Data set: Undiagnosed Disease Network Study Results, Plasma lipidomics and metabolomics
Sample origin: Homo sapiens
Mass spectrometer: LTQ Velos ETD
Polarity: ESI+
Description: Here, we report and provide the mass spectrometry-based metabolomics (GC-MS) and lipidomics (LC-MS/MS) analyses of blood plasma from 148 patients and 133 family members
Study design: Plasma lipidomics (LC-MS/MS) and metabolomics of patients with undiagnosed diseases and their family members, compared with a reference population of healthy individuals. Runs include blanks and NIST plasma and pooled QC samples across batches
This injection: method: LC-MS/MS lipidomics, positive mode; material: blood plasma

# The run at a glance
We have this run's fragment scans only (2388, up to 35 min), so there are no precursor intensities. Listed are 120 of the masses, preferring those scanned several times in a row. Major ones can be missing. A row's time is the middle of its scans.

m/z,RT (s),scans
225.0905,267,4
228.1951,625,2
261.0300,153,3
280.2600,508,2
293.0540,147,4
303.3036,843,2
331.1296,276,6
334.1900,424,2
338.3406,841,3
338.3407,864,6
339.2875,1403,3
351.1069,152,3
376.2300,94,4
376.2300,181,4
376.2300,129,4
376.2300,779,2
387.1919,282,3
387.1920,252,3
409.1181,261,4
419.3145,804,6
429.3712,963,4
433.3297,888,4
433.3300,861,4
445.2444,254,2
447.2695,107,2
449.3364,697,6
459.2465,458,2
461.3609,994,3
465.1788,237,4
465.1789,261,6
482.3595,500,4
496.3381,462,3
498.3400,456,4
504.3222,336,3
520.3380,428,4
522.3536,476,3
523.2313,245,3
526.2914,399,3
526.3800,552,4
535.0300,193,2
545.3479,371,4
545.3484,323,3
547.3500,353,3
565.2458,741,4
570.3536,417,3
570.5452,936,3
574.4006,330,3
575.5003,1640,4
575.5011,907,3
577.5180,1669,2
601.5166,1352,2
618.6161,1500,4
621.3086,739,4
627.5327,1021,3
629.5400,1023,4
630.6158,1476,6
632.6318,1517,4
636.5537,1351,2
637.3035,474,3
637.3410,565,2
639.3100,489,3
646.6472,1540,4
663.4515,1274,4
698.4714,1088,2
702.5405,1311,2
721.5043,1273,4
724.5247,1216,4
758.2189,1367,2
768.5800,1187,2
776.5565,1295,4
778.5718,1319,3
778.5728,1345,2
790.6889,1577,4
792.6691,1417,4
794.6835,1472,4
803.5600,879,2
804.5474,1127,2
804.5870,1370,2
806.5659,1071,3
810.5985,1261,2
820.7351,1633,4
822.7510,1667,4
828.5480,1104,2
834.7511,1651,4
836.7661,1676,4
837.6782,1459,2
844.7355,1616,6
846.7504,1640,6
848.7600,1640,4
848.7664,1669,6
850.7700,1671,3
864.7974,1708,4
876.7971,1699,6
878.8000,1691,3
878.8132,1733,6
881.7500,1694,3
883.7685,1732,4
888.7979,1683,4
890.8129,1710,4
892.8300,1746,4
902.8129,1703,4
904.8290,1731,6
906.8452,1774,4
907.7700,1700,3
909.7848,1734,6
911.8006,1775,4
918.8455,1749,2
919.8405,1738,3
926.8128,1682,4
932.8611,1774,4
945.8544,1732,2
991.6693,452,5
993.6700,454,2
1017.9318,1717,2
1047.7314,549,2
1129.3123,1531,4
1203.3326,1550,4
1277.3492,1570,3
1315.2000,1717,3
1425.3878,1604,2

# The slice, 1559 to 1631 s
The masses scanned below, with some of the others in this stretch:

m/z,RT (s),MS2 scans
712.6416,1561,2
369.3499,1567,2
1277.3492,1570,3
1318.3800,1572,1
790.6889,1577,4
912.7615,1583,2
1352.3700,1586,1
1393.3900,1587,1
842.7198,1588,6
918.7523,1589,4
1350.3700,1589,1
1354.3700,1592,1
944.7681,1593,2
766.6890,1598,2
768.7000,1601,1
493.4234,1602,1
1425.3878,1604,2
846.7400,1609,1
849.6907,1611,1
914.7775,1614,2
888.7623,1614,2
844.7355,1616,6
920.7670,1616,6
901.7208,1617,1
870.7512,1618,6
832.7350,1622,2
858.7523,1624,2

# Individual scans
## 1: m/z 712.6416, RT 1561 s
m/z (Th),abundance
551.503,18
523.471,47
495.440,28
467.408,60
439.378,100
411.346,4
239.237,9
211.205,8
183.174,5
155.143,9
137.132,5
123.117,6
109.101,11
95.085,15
[M+NH4]+ of TG 40:0, C43H82O6 (rule-based lipid annotation).
Fragment ions:
- m/z 95.085 C7H11+
- m/z 109.101 C8H13+
- m/z 123.117 C9H15+
- m/z 137.132 C10H17+
- m/z 155.143 C10H19O+
- m/z 183.174 C12H23O+
- m/z 211.205 C14H27O+
- m/z 239.237 C16H31O+
- m/z 411.346 C25H47O4+
- m/z 439.378 C27H51O4+
- m/z 467.408 C29H55O4+
- m/z 495.440 C31H59O4+
- m/z 523.471 C33H63O4+
- m/z 551.503 C35H67O4+

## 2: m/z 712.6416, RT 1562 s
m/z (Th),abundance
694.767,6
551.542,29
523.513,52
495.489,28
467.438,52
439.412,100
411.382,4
The ion is C43H86NO6+. This scan alone may not settle the call.

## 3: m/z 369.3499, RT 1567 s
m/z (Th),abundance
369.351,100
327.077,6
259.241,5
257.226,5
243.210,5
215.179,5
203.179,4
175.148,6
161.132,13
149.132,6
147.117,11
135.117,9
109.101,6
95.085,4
The ion is C27H45+. Confidence 1.00. Likely class: Steroids and steroid derivatives.
Fragment ions:
- m/z 95.085 C7H11+
- m/z 109.101 C8H13+
- m/z 135.117 C10H15+
- m/z 147.117 C11H15+
- m/z 149.132 C11H17+
- m/z 161.132 C12H17+
- m/z 175.148 C13H19+
- m/z 203.179 C15H23+
- m/z 215.179 C16H23+
- m/z 243.210 C18H27+
- m/z 257.226 C19H29+
- m/z 259.241 C19H31+
- m/z 369.351 precursor

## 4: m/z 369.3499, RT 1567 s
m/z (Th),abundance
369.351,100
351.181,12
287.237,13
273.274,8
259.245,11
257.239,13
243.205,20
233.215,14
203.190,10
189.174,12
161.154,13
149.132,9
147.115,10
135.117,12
The ion is C27H45+. This scan alone may not settle the call. Some main peaks are unassigned, so the spectrum may be mixed.

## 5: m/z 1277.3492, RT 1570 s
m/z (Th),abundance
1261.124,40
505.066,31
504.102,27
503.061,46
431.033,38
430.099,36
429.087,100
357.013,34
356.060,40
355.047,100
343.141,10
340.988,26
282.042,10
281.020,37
Likely siloxane background ion. This scan alone may not settle the call. Confidence 0.93.

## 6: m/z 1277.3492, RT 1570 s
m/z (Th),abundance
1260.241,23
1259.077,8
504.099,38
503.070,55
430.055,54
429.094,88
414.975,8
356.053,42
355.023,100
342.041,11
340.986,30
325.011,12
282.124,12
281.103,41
Likely siloxane background ion. This scan alone may not settle the call. Confidence 0.93.

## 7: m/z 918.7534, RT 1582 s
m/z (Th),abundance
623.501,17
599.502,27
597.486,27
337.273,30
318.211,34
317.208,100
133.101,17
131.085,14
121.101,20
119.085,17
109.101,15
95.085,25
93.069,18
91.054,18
triacylglycerol; TG 56:9; C59H96O6; [M+NH4]+.
Fragment ions:
- m/z 91.054 C7H7+
- m/z 93.069 C7H9+
- m/z 95.085 C7H11+
- m/z 109.101 C8H13+
- m/z 119.085 C9H11+
- m/z 121.101 C9H13+
- m/z 131.085 C10H11+
- m/z 133.101 C10H13+
- m/z 337.273 C21H37O3+
- m/z 597.486 C39H65O4+
- m/z 599.502 C39H67O4+
- m/z 623.501 C41H67O4+

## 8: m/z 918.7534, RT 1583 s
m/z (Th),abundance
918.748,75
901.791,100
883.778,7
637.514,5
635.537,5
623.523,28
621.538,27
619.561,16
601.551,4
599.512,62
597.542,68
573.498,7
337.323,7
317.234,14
Tentative composition C59H100NO6+. Confidence 0.81.
Fragment ions:
- m/z 317.234 C20H31NO2+•
- m/z 597.542 C37H73O5+
- m/z 623.523 C38H71O6+
- m/z 635.537 C43H71O3+
- m/z 918.748 precursor

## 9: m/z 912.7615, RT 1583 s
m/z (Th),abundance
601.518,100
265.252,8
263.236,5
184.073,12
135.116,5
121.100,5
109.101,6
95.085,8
Tentative composition C57H102NO7+.
Fragment ions:
- m/z 95.085 C7H11+
- m/z 109.101 C8H13+
- m/z 121.100 C9H13+
- m/z 135.116 C10H15+
- m/z 263.236 C18H31O+
- m/z 265.252 C18H33O+
- m/z 601.518 C39H69O4+

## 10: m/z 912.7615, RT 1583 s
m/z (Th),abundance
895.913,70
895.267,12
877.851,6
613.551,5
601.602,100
Tentative composition C57H102NO7+. This scan alone may not settle the call.

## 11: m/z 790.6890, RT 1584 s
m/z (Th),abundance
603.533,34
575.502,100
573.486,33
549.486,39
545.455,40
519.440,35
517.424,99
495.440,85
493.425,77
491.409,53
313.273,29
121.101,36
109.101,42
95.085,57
[M+NH4]+ of TG 46:3, C49H88O6 (rule-based lipid annotation).
Fragment ions:
- m/z 95.085 C7H11+
- m/z 109.101 C8H13+
- m/z 121.101 C9H13+
- m/z 313.273 C19H37O3+
- m/z 491.409 C31H55O4+
- m/z 493.425 C31H57O4+
- m/z 495.440 C31H59O4+
- m/z 517.424 C33H57O4+
- m/z 519.440 C33H59O4+
- m/z 545.455 C35H61O4+
- m/z 549.486 C35H65O4+
- m/z 573.486 C37H65O4+
- m/z 575.502 C37H67O4+
- m/z 603.533 C39H71O4+

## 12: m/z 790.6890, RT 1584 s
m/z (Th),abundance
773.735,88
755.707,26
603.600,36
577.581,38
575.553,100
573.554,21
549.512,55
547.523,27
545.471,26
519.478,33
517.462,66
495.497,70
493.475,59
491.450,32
Tentative composition C49H92NO6+. This scan alone may not settle the call.

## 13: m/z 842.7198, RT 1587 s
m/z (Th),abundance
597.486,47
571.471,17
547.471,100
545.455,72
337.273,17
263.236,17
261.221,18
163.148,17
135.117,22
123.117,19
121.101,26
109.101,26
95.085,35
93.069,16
[M+NH4]+ of TG 50:5, C53H92O6 (rule-based lipid annotation).
Fragment ions:
- m/z 93.069 C7H9+
- m/z 95.085 C7H11+
- m/z 109.101 C8H13+
- m/z 121.101 C9H13+
- m/z 123.117 C9H15+
- m/z 135.117 C10H15+
- m/z 163.148 C12H19+
- m/z 261.221 C18H29O+
- m/z 263.236 C18H31O+
- m/z 337.273 C21H37O3+
- m/z 545.455 C35H61O4+
- m/z 547.471 C35H63O4+
- m/z 571.471 C37H63O4+
- m/z 597.486 C39H65O4+

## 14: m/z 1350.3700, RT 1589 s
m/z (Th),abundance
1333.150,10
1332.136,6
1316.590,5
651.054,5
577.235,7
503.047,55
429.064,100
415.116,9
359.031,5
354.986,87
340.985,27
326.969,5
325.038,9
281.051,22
Likely siloxane background ion. This scan alone may not settle the call. Confidence 0.93.

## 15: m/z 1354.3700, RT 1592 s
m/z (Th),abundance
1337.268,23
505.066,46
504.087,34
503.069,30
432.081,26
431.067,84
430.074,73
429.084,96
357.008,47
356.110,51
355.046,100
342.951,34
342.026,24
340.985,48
Likely siloxane background ion. This scan alone may not settle the call. Confidence 0.90.

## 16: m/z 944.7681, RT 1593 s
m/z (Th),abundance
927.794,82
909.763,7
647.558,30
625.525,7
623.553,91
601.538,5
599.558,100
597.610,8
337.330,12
Ion C61H102NO6+, likely [M+NH4]+ of C61H98O6; structure open. This scan alone may not settle the call. Confidence 0.79.
Fragment ions:
- m/z 599.558 C37H75O5+
- m/z 601.538 C36H73O6+
- m/z 623.553 C46H71+
- m/z 647.558 C41H75O5+

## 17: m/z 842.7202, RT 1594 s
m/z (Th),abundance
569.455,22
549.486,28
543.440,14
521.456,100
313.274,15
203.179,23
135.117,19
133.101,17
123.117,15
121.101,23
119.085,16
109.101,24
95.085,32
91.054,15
triacylglycerol; TG 50:5; C53H92O6; [M+NH4]+. Sum composition; the individual chains are not resolved.
Fragment ions:
- m/z 91.054 C7H7+
- m/z 95.085 C7H11+
- m/z 109.101 C8H13+
- m/z 119.085 C9H11+
- m/z 121.101 C9H13+
- m/z 123.117 C9H15+
- m/z 133.101 C10H13+
- m/z 135.117 C10H15+
- m/z 203.179 C15H23+
- m/z 313.274 C19H37O3+
- m/z 521.456 C33H61O4+
- m/z 543.440 C35H59O4+
- m/z 549.486 C35H65O4+
- m/z 569.455 C37H61O4+

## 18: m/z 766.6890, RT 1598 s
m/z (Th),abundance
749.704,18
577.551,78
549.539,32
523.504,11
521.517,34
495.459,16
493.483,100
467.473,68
Tentative composition C47H92NO6+.

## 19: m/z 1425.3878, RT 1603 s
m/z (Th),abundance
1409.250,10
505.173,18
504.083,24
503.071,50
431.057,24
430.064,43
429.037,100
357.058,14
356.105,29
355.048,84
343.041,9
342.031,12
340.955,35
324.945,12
Likely siloxane background ion. This scan alone may not settle the call. Confidence 0.93.

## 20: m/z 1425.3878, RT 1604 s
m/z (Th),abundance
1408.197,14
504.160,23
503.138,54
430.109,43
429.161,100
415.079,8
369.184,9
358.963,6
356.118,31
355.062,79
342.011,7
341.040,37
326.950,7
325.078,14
Likely siloxane background ion. This scan alone may not settle the call. Confidence 0.93.

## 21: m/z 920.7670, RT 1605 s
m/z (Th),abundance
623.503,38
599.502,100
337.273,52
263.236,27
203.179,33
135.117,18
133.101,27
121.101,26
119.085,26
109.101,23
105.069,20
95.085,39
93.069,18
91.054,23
triacylglycerol; TG 56:8; C59H98O6; [M+NH4]+.
Fragment ions:
- m/z 91.054 C7H7+
- m/z 93.069 C7H9+
- m/z 95.085 C7H11+
- m/z 105.069 C8H9+
- m/z 109.101 C8H13+
- m/z 119.085 C9H11+
- m/z 121.101 C9H13+
- m/z 133.101 C10H13+
- m/z 135.117 C10H15+
- m/z 203.179 C15H23+
- m/z 263.236 C18H31O+
- m/z 337.273 C21H37O3+
- m/z 599.502 C39H67O4+
- m/z 623.503 C41H67O4+

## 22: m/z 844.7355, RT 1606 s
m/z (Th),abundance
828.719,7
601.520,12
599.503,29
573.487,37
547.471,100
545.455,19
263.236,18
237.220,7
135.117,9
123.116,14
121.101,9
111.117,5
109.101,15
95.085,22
Lipid: TG 50:4 (C53H94O6, [M+NH4]+). Only the total of carbons and double bonds is known.
Fragment ions:
- m/z 95.085 C7H11+
- m/z 109.101 C8H13+
- m/z 111.117 C8H15+
- m/z 121.101 C9H13+
- m/z 123.116 C9H15+
- m/z 135.117 C10H15+
- m/z 237.220 C16H29O+
- m/z 263.236 C18H31O+
- m/z 545.455 C35H61O4+
- m/z 547.471 C35H63O4+
- m/z 573.487 C37H65O4+
- m/z 599.503 C39H67O4+

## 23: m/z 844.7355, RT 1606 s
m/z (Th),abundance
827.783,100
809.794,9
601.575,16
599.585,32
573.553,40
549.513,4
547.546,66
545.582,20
Tentative composition C53H98NO6+.

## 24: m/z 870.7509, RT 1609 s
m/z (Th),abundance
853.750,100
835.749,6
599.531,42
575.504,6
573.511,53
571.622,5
Tentative composition C55H100NO6+. Confidence 0.82.
Fragment ions:
- m/z 573.511 C37H67NO3+•
- m/z 575.504 C37H67O4+
- m/z 853.750 C55H99NO5+•

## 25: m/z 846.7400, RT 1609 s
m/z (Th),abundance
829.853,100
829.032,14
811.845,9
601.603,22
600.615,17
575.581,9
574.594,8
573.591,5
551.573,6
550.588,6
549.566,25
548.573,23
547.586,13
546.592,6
Tentative composition C53H98NO6+. What was isolated is the M+2 isotope of that ion.

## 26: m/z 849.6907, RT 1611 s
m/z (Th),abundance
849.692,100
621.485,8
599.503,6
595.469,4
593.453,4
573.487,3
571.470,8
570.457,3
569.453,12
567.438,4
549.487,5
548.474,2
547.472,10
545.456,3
Comes out with scan 22, and together they fit one molecule, C53H94O6, as [M+NH4]+ there and [M+Na]+ here. That would make the ion C53H94NaO6+.
Fragment ions:
- m/z 545.456 C35H61O4+
- m/z 547.472 C35H63O4+
- m/z 549.487 C35H65O4+
- m/z 573.487 C37H65O4+
- m/z 593.453 C37H62NaO4+
- m/z 599.503 C39H67O4+
- m/z 621.485 C39H66NaO4+
- m/z 849.692 precursor

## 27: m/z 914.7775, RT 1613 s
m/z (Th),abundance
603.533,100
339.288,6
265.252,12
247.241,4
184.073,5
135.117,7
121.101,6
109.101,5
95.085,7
Tentative composition C57H104NO7+.
Fragment ions:
- m/z 95.085 C7H11+
- m/z 109.101 C8H13+
- m/z 121.101 C9H13+
- m/z 135.117 C10H15+
- m/z 247.241 C18H31+
- m/z 265.252 C18H33O+
- m/z 339.288 C21H39O3+
- m/z 603.533 C39H71O4+

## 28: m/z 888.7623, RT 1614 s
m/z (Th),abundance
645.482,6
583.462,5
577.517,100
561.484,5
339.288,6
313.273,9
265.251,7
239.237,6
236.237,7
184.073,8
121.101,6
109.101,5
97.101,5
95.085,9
Tentative composition C55H102NO7+.
Fragment ions:
- m/z 95.085 C7H11+
- m/z 97.101 C7H13+
- m/z 109.101 C8H13+
- m/z 121.101 C9H13+
- m/z 236.237 C16H30N+
- m/z 239.237 C16H31O+
- m/z 265.251 C18H33O+
- m/z 313.273 C19H37O3+
- m/z 339.288 C21H39O3+
- m/z 561.484 C36H65O4+
- m/z 577.517 C37H69O4+

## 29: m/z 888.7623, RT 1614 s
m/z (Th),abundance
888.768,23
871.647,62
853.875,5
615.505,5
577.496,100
The ion is C55H102NO7+. This scan alone may not settle the call.

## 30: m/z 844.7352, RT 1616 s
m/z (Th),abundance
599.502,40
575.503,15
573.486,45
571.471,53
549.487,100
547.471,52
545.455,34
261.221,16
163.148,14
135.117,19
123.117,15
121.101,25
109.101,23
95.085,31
triacylglycerol; TG 50:4; C53H94O6; [M+NH4]+.
Fragment ions:
- m/z 95.085 C7H11+
- m/z 109.101 C8H13+
- m/z 121.101 C9H13+
- m/z 123.117 C9H15+
- m/z 135.117 C10H15+
- m/z 163.148 C12H19+
- m/z 261.221 C18H29O+
- m/z 545.455 C35H61O4+
- m/z 547.471 C35H63O4+
- m/z 549.487 C35H65O4+
- m/z 571.471 C37H63O4+
- m/z 573.486 C37H65O4+
- m/z 575.503 C37H67O4+
- m/z 599.502 C39H67O4+

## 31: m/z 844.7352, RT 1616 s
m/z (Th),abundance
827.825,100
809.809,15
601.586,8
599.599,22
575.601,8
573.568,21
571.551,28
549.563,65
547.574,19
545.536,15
Tentative composition C53H98NO6+.

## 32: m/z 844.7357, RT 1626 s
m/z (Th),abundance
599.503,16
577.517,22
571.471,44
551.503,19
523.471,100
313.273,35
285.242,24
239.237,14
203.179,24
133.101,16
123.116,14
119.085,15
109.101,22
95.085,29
[M+NH4]+ of TG 50:4, C53H94O6 (rule-based lipid annotation).
Fragment ions:
- m/z 95.085 C7H11+
- m/z 109.101 C8H13+
- m/z 119.085 C9H11+
- m/z 123.116 C9H15+
- m/z 133.101 C10H13+
- m/z 203.179 C15H23+
- m/z 239.237 C16H31O+
- m/z 285.242 C17H33O3+
- m/z 313.273 C19H37O3+
- m/z 523.471 C33H63O4+
- m/z 551.503 C35H67O4+
- m/z 571.471 C37H63O4+
- m/z 577.517 C37H69O4+
- m/z 599.503 C39H67O4+

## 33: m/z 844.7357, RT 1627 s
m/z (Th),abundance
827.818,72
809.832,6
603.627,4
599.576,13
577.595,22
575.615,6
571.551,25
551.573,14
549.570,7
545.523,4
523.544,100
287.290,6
The ion is C53H98NO6+. Confidence 0.96. Likely class: Glycerolipids.
Fragment ions:
- m/z 523.544 C35H71O2+
- m/z 551.573 C37H75O2+
- m/z 599.576 C41H75O2+

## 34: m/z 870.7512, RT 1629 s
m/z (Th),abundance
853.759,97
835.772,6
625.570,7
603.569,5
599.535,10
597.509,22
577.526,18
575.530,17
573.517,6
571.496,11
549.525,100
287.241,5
Tentative composition C55H100NO6+. Confidence 0.81.
Fragment ions:
- m/z 549.525 C39H67N+•
- m/z 571.496 C37H65NO3+•
- m/z 597.509 C36H69O6+
- m/z 603.569 C40H75O3+

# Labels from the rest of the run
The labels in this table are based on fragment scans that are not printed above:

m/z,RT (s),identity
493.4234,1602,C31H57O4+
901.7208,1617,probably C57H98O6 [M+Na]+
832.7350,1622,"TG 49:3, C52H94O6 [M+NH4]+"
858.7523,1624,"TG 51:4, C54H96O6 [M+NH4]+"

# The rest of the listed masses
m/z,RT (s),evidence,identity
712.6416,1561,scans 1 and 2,"TG 40:0, C43H82O6 [M+NH4]+"
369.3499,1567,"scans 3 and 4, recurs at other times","C27H45+ (perhaps background, or a peak's tail)"
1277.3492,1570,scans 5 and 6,probably a siloxane background ion
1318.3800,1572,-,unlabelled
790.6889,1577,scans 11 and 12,"TG 46:3, C49H88O6 [M+NH4]+"
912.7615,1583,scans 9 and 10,tentatively C57H102NO7+
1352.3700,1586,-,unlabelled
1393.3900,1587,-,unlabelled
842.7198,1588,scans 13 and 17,"TG 50:5, C53H92O6 [M+NH4]+"
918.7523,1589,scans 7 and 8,"TG 56:9, C59H96O6 [M+NH4]+"
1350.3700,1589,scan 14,probably a siloxane background ion
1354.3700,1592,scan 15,probably a siloxane background ion
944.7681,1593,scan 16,probably C61H98O6 [M+NH4]+
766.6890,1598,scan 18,tentatively C47H92NO6+
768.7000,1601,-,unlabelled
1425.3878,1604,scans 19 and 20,probably a siloxane background ion
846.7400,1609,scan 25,perhaps an isotope peak of C53H98NO6+
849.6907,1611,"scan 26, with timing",probably [M+Na]+ of the molecule that gives 844.7355 (TG 50:4)
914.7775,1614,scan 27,tentatively C57H104NO7+
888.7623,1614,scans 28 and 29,tentatively C55H102NO7+
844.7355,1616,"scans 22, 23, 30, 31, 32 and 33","TG 50:4, C53H94O6 [M+NH4]+"
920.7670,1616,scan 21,"TG 56:8, C59H98O6 [M+NH4]+"
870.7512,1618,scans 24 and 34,tentatively C55H100NO6+

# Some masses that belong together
- At 1616 s, 2 masses probably come from one molecule, TG 50:4 (C53H94O6): 844.7355 [M+NH4]+ and 849.6907 [M+Na]+.